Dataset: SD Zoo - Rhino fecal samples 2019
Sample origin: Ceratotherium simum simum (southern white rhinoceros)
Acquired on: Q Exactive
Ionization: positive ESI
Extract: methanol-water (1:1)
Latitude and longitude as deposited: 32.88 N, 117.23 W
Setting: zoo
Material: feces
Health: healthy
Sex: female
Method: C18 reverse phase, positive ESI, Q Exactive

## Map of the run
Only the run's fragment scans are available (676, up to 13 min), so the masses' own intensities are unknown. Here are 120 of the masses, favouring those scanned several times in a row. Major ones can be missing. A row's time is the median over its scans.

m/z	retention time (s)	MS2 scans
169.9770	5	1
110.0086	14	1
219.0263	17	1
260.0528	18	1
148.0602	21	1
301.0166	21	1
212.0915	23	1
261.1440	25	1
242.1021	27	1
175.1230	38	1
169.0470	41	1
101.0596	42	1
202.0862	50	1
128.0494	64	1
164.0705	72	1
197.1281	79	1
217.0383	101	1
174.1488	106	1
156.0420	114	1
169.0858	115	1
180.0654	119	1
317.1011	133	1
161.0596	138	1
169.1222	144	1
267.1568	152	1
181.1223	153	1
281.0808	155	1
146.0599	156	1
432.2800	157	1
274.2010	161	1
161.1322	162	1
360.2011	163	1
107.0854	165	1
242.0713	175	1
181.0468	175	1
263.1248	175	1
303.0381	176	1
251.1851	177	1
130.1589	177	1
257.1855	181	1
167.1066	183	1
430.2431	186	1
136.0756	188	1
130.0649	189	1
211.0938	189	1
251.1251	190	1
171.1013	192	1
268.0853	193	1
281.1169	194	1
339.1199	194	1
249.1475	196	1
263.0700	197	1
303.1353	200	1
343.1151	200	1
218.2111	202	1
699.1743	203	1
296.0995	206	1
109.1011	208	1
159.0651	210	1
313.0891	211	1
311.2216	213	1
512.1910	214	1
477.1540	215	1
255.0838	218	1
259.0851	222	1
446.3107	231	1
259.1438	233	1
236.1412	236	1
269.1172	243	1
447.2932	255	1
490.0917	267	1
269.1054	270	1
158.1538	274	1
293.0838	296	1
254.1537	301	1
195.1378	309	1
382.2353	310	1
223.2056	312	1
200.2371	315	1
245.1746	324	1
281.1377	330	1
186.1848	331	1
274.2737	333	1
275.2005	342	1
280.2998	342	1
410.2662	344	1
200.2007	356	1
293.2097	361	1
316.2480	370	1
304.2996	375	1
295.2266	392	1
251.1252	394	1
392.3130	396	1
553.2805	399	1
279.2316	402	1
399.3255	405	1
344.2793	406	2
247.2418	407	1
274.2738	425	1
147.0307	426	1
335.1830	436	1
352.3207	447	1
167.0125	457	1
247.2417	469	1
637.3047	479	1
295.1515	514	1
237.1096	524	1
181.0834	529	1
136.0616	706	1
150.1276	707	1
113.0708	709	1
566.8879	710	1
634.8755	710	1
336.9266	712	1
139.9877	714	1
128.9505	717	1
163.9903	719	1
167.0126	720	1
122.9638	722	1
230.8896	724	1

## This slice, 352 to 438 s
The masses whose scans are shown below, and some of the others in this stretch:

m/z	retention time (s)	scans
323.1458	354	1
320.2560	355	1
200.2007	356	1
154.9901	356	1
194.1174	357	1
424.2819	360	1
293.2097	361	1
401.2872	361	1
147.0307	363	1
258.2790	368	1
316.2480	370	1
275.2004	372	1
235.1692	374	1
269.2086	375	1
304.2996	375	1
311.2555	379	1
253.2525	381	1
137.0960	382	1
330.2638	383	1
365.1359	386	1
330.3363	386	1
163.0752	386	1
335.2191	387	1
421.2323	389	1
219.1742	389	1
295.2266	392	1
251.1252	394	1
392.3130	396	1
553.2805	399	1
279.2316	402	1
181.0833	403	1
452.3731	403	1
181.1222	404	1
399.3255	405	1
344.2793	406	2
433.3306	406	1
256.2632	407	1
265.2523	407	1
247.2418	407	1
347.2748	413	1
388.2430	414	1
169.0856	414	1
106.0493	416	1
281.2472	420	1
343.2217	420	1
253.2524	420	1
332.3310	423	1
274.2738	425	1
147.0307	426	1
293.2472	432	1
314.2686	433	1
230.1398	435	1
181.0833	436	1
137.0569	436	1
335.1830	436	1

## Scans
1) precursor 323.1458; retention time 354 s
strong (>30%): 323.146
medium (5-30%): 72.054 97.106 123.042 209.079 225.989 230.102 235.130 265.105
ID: C15H24NaO6+; most likely C15H24O6 as [M+Na]+. No structure assigned.
Fragment ions: 123.042 C5H8NaO2+; 209.079 C9H14NaO4+; 235.130 C12H20NaO3+ loss of C3H4O3; 265.105 C12H18NaO5+ loss of C3H6O; 323.146 precursor
Chance of each structure for C15H24O6 [M+Na]+: C=CCOC1C(C2COC(C)(C)O2)OC2OC(C)(C)OC21 0.06; C=CCC1(O)C(C2COC(C)(C)O2)OC2OC(C)(C)OC21 0.06; C=CC1(O)C2OC(C)(C)OC2OC1(C)C1COC(C)(C)O1 0.03; none of these 0.85

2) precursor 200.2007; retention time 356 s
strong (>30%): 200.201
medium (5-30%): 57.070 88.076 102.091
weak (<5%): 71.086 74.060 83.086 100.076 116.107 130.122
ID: Likely Dodecanamide, CCCCCCCCCCCC(N)=O or a close isomer (C12H25NO, [M+H]+).
Fragment ions: 57.070 C4H9+; 71.086 C5H11+; 74.060 C3H8NO+; 83.086 C6H11+; 88.076 C4H10NO+; 100.076 C5H10NO+; 102.091 C5H12NO+ loss of C7H14; 116.107 C6H14NO+ loss of C6H12; 130.122 C7H16NO+ loss of C5H10; 200.201 precursor

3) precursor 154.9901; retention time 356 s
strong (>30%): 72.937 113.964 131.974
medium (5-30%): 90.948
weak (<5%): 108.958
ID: Reads as inorganic or metal-containing ion.

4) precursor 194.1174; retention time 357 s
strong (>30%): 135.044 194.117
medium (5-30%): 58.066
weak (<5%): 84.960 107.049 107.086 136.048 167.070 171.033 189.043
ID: Tentatively (4-carboxyphenyl)methyl-trimethylazanium, C[N+](C)(C)Cc1ccc(C(=O)O)cc1 (C11H16NO2, [M]+).
Fragment ions: 58.066 C3H8N+; 107.049 C7H7O+ loss of C4H9NO; 135.044 C8H7O2+ loss of C3H9N; 194.117 precursor
Chance of each structure for C11H16NO2 [M]+: (4-carboxyphenyl)methyl-trimethylazanium, C[N+](C)(C)Cc1ccc(C(=O)O)cc1 0.57; (3-carboxyphenyl)methyl-trimethylazanium, C[N+](C)(C)Cc1cccc(C(=O)O)c1 0.06; none of these 0.37

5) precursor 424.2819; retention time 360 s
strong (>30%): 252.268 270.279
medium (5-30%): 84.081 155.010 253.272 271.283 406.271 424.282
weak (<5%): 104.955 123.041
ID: C20H43NO6P+; most likely C20H42NO6P as [M+H]+. No structure assigned. Likely class: Glycerophospholipids.
Fragment ions: 84.081 C5H10N+; 155.010 C3H8O5P+; 252.268 C17H34N+; 270.279 C17H36NO+; 406.271 C20H41NO5P+ loss of H2O; 424.282 precursor

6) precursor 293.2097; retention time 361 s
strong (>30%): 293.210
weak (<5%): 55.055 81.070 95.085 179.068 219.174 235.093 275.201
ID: Best ion formula, uncertain: C18H29O3+. This scan alone may not settle the call.
Fragment ions: 55.055 C4H7+; 81.070 C6H9+; 95.085 C7H11+; 219.174 C15H23O+ loss of C3H6O2; 275.201 C18H27O2+ loss of H2O; 293.210 precursor

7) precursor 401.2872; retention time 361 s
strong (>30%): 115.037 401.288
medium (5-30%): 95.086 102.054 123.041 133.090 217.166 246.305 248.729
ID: C20H42NaO6+; most likely C20H42O6 as [M+Na]+. No structure assigned. This scan alone may not settle the call.
Fragment ions: 95.086 C7H11+; 115.037 C3H8NaO3+; 401.288 precursor

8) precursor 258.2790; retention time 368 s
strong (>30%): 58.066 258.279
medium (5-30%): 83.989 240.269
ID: C16H36NO+; most likely C16H35NO as [M+H]+. No structure assigned.
Fragment ions: 58.066 C3H8N+; 240.269 C16H34N+ loss of H2O; 258.279 precursor

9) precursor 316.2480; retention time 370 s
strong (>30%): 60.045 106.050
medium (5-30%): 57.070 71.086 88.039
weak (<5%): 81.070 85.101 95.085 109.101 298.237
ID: Level 2: C17H33NO4 | [M+H]+ | C(O)C(NC(=O)CCCCCCCCCCCCC)C(=O)O Branching and double-bond position are not determined by this spectrum.
Fragment ions: 57.070 C4H9+; 60.045 C2H6NO+; 71.086 C5H11+; 81.070 C6H9+; 85.101 C6H13+; 88.039 C3H6NO2+; 95.085 C7H11+; 106.050 C3H8NO3+; 109.101 C8H13+; 298.237 C17H32NO3+ loss of H2O

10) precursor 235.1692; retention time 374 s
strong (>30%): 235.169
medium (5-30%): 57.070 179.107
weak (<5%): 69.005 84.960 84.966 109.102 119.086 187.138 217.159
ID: C15H23O2+; most likely C15H22O2 as [M+H]+. No structure assigned.
Fragment ions: 57.070 C4H9+; 109.102 C8H13+; 119.086 C9H11+; 179.107 C11H15O2+ loss of C4H8; 217.159 C15H21O+ loss of H2O; 235.169 precursor
Chance of each structure for C15H22O2 [M+H]+: 3,5-Ditert-butyl-4-hydroxybenzaldehyde, CC(C)(C)c1cc(C=O)cc(C(C)(C)C)c1O 0.30; 3,5-Di-tert-butylsalicylaldehyde, CC(C)(C)c1cc(C=O)c(O)c(C(C)(C)C)c1 0.07; butan-2-yl 4-tert-butylbenzoate, CCC(C)OC(=O)c1ccc(C(C)(C)C)cc1 0.03; none of these 0.60

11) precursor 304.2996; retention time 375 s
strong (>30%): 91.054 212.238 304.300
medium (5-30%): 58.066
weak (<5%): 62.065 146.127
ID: [M]+ of C21H38N: Benzododecinium, CCCCCCCCCCCC[N+](C)(C)Cc1ccccc1, or an isomer much like it.
Fragment ions: 58.066 C3H8N+; 91.054 C7H7+; 212.238 C14H30N+ loss of C7H8; 304.300 precursor

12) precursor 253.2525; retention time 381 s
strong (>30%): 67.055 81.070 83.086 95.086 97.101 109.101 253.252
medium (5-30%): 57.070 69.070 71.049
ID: The ion is C17H33O+.
Fragment ions: 57.070 C4H9+; 67.055 C5H7+; 69.070 C5H9+; 71.049 C4H7O+; 81.070 C6H9+; 83.086 C6H11+; 95.086 C7H11+; 97.101 C7H13+; 109.101 C8H13+; 253.252 precursor

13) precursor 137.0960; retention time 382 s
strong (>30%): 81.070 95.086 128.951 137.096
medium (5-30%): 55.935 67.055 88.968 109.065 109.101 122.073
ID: The ion is C9H13O+.
Fragment ions: 67.055 C5H7+ loss of C4H6O; 81.070 C6H9+ loss of C3H4O; 95.086 C7H11+ loss of C2H2O; 109.065 C7H9O+ loss of C2H4; 109.101 C8H13+ loss of CO; 122.073 C8H10O+•; 137.096 precursor

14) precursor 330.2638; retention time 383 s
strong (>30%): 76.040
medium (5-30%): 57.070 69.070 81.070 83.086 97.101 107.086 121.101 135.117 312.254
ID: Level 2: 3-hydroxyhexadecanoyl glycine | C18H35NO4 | [M+H]+ | C(O)(CCCCCCCCCCCCC)CC(=O)NCC(=O)O The spectrum does not place double bonds or branches.
Fragment ions: 57.070 C4H9+; 69.070 C5H9+; 76.040 C2H6NO2+; 81.070 C6H9+; 83.086 C6H11+; 97.101 C7H13+; 107.086 C8H11+; 121.101 C9H13+; 135.117 C10H15+; 312.254 C18H34NO3+ loss of H2O

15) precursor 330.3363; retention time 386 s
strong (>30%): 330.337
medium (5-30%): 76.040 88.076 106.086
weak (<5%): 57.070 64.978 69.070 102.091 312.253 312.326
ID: The ion is C20H44NO2+.
Fragment ions: 57.070 C4H9+; 69.070 C5H9+; 312.326 C20H42NO+ loss of H2O; 330.337 precursor

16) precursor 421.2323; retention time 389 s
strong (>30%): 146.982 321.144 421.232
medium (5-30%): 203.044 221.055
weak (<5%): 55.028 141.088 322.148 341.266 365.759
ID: C18H39NaO7P+; most likely C18H39O7P as [M+Na]+. No structure assigned.
Fragment ions: 141.088 C6H14NaO2+; 146.982 C2H5NaO4P+; 203.044 C6H13NaO4P+; 221.055 C6H15NaO5P+; 321.144 C12H27NaO6P+; 341.266 C18H38NaO4+ loss of HPO3; 421.232 precursor
Chance of each structure for C18H39O7P [M+Na]+: Tri(butoxyethyl)phosphate, CCCCOCCOP(=O)(OCCOCCCC)OCCOCCCC 0.17; none of these 0.83

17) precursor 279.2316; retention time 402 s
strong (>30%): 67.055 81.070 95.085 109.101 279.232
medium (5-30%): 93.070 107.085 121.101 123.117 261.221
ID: The ion is C18H31O2+.
Fragment ions: 67.055 C5H7+; 81.070 C6H9+; 93.070 C7H9+; 95.085 C7H11+; 107.085 C8H11+; 109.101 C8H13+; 121.101 C9H13+; 123.117 C9H15+; 261.221 C18H29O+ loss of H2O; 279.232 precursor

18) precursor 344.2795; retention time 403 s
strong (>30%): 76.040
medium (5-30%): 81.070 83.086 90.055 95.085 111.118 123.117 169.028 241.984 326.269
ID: The ion is C19H38NO4+.
Fragment ions: 76.040 C2H6NO2+; 81.070 C6H9+; 83.086 C6H11+; 90.055 C3H8NO2+; 95.085 C7H11+; 111.118 C8H15+; 123.117 C9H15+; 326.269 C19H36NO3+ loss of H2O

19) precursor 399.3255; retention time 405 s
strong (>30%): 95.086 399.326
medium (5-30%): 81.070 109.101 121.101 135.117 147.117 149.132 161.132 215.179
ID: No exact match. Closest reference: ChenoDeoxyCholic acid, CC(CCC(=O)O)C1CCC2C3C(O)CC4CC(O)CCC4(C)C3CCC12C ([M+H-2H2O]+ 357.2788), shifted by +42.0470 (+C3H6). Ion formula C27H43O2+.
Fragment ions: 81.070 C6H9+; 95.086 C7H11+; 109.101 C8H13+; 121.101 C9H13+; 135.117 C10H15+; 147.117 C11H15+; 149.132 C11H17+; 161.132 C12H17+; 215.179 C16H23+; 399.326 precursor

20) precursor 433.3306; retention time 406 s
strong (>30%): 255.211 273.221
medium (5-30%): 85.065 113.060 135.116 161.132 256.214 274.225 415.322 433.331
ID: The ion is C27H45O4+.
Fragment ions: 85.065 C5H9O+; 113.060 C6H9O2+; 135.116 C10H15+; 161.132 C12H17+; 255.211 C19H27+; 273.221 C19H29O+; 415.322 C27H43O3+ loss of H2O; 433.331 precursor

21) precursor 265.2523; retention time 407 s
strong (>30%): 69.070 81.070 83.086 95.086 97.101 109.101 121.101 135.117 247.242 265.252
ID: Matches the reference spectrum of FA 18:1: C18H34O2, ion [M+H-H2O]+.
Fragment ions: 69.070 C5H9+; 81.070 C6H9+; 83.086 C6H11+; 95.086 C7H11+; 97.101 C7H13+; 109.101 C8H13+; 121.101 C9H13+; 135.117 C10H15+; 247.242 C18H31+ loss of H2O; 265.252 precursor

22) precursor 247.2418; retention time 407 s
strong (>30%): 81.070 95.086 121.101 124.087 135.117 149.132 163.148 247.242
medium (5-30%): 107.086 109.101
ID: Appears at about the same time as scan 21, and together they fit one molecule, C18H34O2, as [M+H-H2O]+ there and [M+H-2H2O]+ here. The ion is then C18H31+.
Fragment ions: 81.070 C6H9+; 95.086 C7H11+; 107.086 C8H11+; 109.101 C8H13+; 121.101 C9H13+; 135.117 C10H15+; 149.132 C11H17+ loss of C7H14; 163.148 C12H19+ loss of C6H12; 247.242 precursor

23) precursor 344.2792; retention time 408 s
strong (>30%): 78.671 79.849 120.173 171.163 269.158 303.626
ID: The ion is C19H38NO4+. This scan alone may not settle the call. Much of the strong signal is not assigned to this ion.

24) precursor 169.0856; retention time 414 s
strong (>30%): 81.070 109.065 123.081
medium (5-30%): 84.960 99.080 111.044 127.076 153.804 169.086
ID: C9H13O3+; most likely C9H12O3 as [M+H]+. No structure assigned.
Fragment ions: 81.070 C6H9+ loss of C3H4O3; 99.080 C6H11O+ loss of C3H2O2; 109.065 C7H9O+ loss of C2H4O2; 111.044 C6H7O2+ loss of C3H6O; 123.081 C8H11O+ loss of CH2O2; 127.076 C7H11O2+ loss of C2H2O; 169.086 precursor
Chance of each structure for C9H12O3 [M+H]+: 3-methyl-2-(3-oxobutyl)-2H-furan-5-one, CC(=O)CCC1OC(=O)C=C1C 0.18; 3,5-dimethyl-5-(2-oxopropyl)furan-2-one, CC(=O)CC1(C)C=C(C)C(=O)O1 0.14; CC(=O)CCC1=C(C)COC1=O (in silico) 0.07; CC(=O)CC1OC(=O)C(C)=C1C (in silico) 0.03; none of these 0.58

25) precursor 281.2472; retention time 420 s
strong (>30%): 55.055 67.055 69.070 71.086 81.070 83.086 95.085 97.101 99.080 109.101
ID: The ion is C18H33O2+. Likely class: Fatty Acyls.
Fragment ions: 55.055 C4H7+; 67.055 C5H7+; 69.070 C5H9+; 71.086 C5H11+; 81.070 C6H9+; 83.086 C6H11+; 95.085 C7H11+; 97.101 C7H13+; 99.080 C6H11O+; 109.101 C8H13+

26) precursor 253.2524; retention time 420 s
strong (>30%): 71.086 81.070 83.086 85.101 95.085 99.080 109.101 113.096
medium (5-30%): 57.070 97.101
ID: The ion is C17H33O+.
Fragment ions: 57.070 C4H9+; 71.086 C5H11+; 81.070 C6H9+; 83.086 C6H11+; 85.101 C6H13+; 95.085 C7H11+; 97.101 C7H13+; 99.080 C6H11O+; 109.101 C8H13+; 113.096 C7H13O+

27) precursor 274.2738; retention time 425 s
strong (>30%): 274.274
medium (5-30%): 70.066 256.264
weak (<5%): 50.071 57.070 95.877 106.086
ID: C16H36NO2+; most likely C16H35NO2 as [M+H]+. No structure assigned.
Fragment ions: 57.070 C4H9+; 70.066 C4H8N+; 106.086 C4H12NO2+; 256.264 C16H34NO+ loss of H2O; 274.274 precursor
Chance of each structure: Lauryldiethanolamine, CCCCCCCCCCCCN(CCO)CCO as [M+H]+ 0.47; Ethyl myristate, CCCCCCCCCCCCCC(=O)OCC as [M+NH4]+ 0.04; none of these 0.49

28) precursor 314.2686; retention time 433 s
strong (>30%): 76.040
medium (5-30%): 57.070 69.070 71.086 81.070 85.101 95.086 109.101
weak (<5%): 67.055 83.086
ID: C18H35NO3, seen as [M+H]+. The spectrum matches N-palmitoylglycine, O=C(CCCCCCCCCCCCCCC)NCC(=O)O (MSI level 2). Branching and double-bond position are not determined by this spectrum.
Fragment ions: 57.070 C4H9+; 67.055 C5H7+; 69.070 C5H9+; 71.086 C5H11+; 76.040 C2H6NO2+; 81.070 C6H9+; 83.086 C6H11+; 85.101 C6H13+; 95.086 C7H11+; 109.101 C8H13+

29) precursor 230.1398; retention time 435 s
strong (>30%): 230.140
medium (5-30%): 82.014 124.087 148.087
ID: The ion is C12H16N5+.
Fragment ions: 124.087 C6H10N3+; 148.087 C8H10N3+ loss of C4H6N2; 230.140 precursor

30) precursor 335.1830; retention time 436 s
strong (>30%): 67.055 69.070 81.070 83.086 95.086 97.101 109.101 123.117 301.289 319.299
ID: Best ion formula, uncertain: C17H28NaO5+. This spectrum alone may not be enough to confirm it.
Fragment ions: 67.055 C5H7+; 69.070 C5H9+; 81.070 C6H9+; 83.086 C6H11+; 95.086 C7H11+; 97.101 C7H13+; 109.101 C8H13+; 123.117 C9H15+

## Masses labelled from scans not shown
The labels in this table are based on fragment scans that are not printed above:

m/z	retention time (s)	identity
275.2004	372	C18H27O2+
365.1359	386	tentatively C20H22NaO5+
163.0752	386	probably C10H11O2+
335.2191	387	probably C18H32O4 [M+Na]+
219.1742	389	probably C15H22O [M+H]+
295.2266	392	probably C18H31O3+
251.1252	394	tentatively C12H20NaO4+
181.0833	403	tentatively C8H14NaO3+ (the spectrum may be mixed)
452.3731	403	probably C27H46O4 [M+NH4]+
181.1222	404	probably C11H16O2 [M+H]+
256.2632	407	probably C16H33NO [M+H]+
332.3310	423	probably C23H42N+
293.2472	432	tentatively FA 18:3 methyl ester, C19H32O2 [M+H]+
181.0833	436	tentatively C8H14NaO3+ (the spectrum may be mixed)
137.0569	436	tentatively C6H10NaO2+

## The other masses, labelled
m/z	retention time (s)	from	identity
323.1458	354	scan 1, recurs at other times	probably C15H24O6 [M+Na]+ (perhaps background, or a peak's tail)
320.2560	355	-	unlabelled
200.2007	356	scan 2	likely Dodecanamide or an isomer, C12H25NO [M+H]+, usually a lab contaminant
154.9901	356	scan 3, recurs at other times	probably an inorganic or metal-containing ion (perhaps background, or a peak's tail)
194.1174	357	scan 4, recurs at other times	tentatively (4-carboxyphenyl)methyl-trimethylazanium, C11H16NO2 [M]+, usually a lab contaminant (perhaps background, or a peak's tail)
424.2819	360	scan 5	probably C20H42NO6P [M+H]+
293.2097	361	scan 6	tentatively C18H29O3+
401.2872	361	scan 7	probably C20H42O6 [M+Na]+
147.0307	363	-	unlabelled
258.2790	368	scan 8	probably C16H35NO [M+H]+
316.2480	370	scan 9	putatively CCCCCCCCCCCCCC(=O)NC(CO)C(=O)O or an isomer, C17H33NO4 [M+H]+
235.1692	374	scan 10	probably C15H22O2 [M+H]+
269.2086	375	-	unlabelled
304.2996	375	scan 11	Benzododecinium or an isomer, C21H38N [M]+, usually a lab contaminant
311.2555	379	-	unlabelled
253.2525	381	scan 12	C17H33O+
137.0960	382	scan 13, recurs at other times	C9H13O+ (perhaps background, or a peak's tail)
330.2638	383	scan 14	putatively 3-hydroxyhexadecanoyl glycine or an isomer, C18H35NO4 [M+H]+
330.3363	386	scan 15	C20H44NO2+
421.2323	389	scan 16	probably C18H39O7P [M+Na]+
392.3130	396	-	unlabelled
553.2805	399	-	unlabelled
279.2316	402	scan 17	C18H31O2+
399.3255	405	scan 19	C27H43O2+
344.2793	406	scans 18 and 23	C19H38NO4+
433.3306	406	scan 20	C27H45O4+
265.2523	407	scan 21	putatively FA 18:1, C18H34O2 [M+H-H2O]+
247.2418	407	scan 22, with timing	probably [M+H-2H2O]+ of the molecule that gives 265.2523 (putatively FA 18:1)
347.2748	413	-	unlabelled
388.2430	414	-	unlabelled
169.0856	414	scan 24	probably C9H12O3 [M+H]+
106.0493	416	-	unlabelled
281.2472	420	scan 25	C18H33O2+
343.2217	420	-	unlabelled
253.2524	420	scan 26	C17H33O+
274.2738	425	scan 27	probably C16H35NO2 [M+H]+
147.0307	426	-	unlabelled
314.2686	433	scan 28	putatively N-palmitoylglycine or an isomer, C18H35NO3 [M+H]+
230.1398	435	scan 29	C12H16N5+
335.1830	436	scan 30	tentatively C17H28NaO5+

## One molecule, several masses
- At 407 s, 2 masses probably come from one molecule, putatively FA 18:1 (C18H34O2): 265.2523 [M+H-H2O]+ and 247.2418 [M+H-2H2O]+.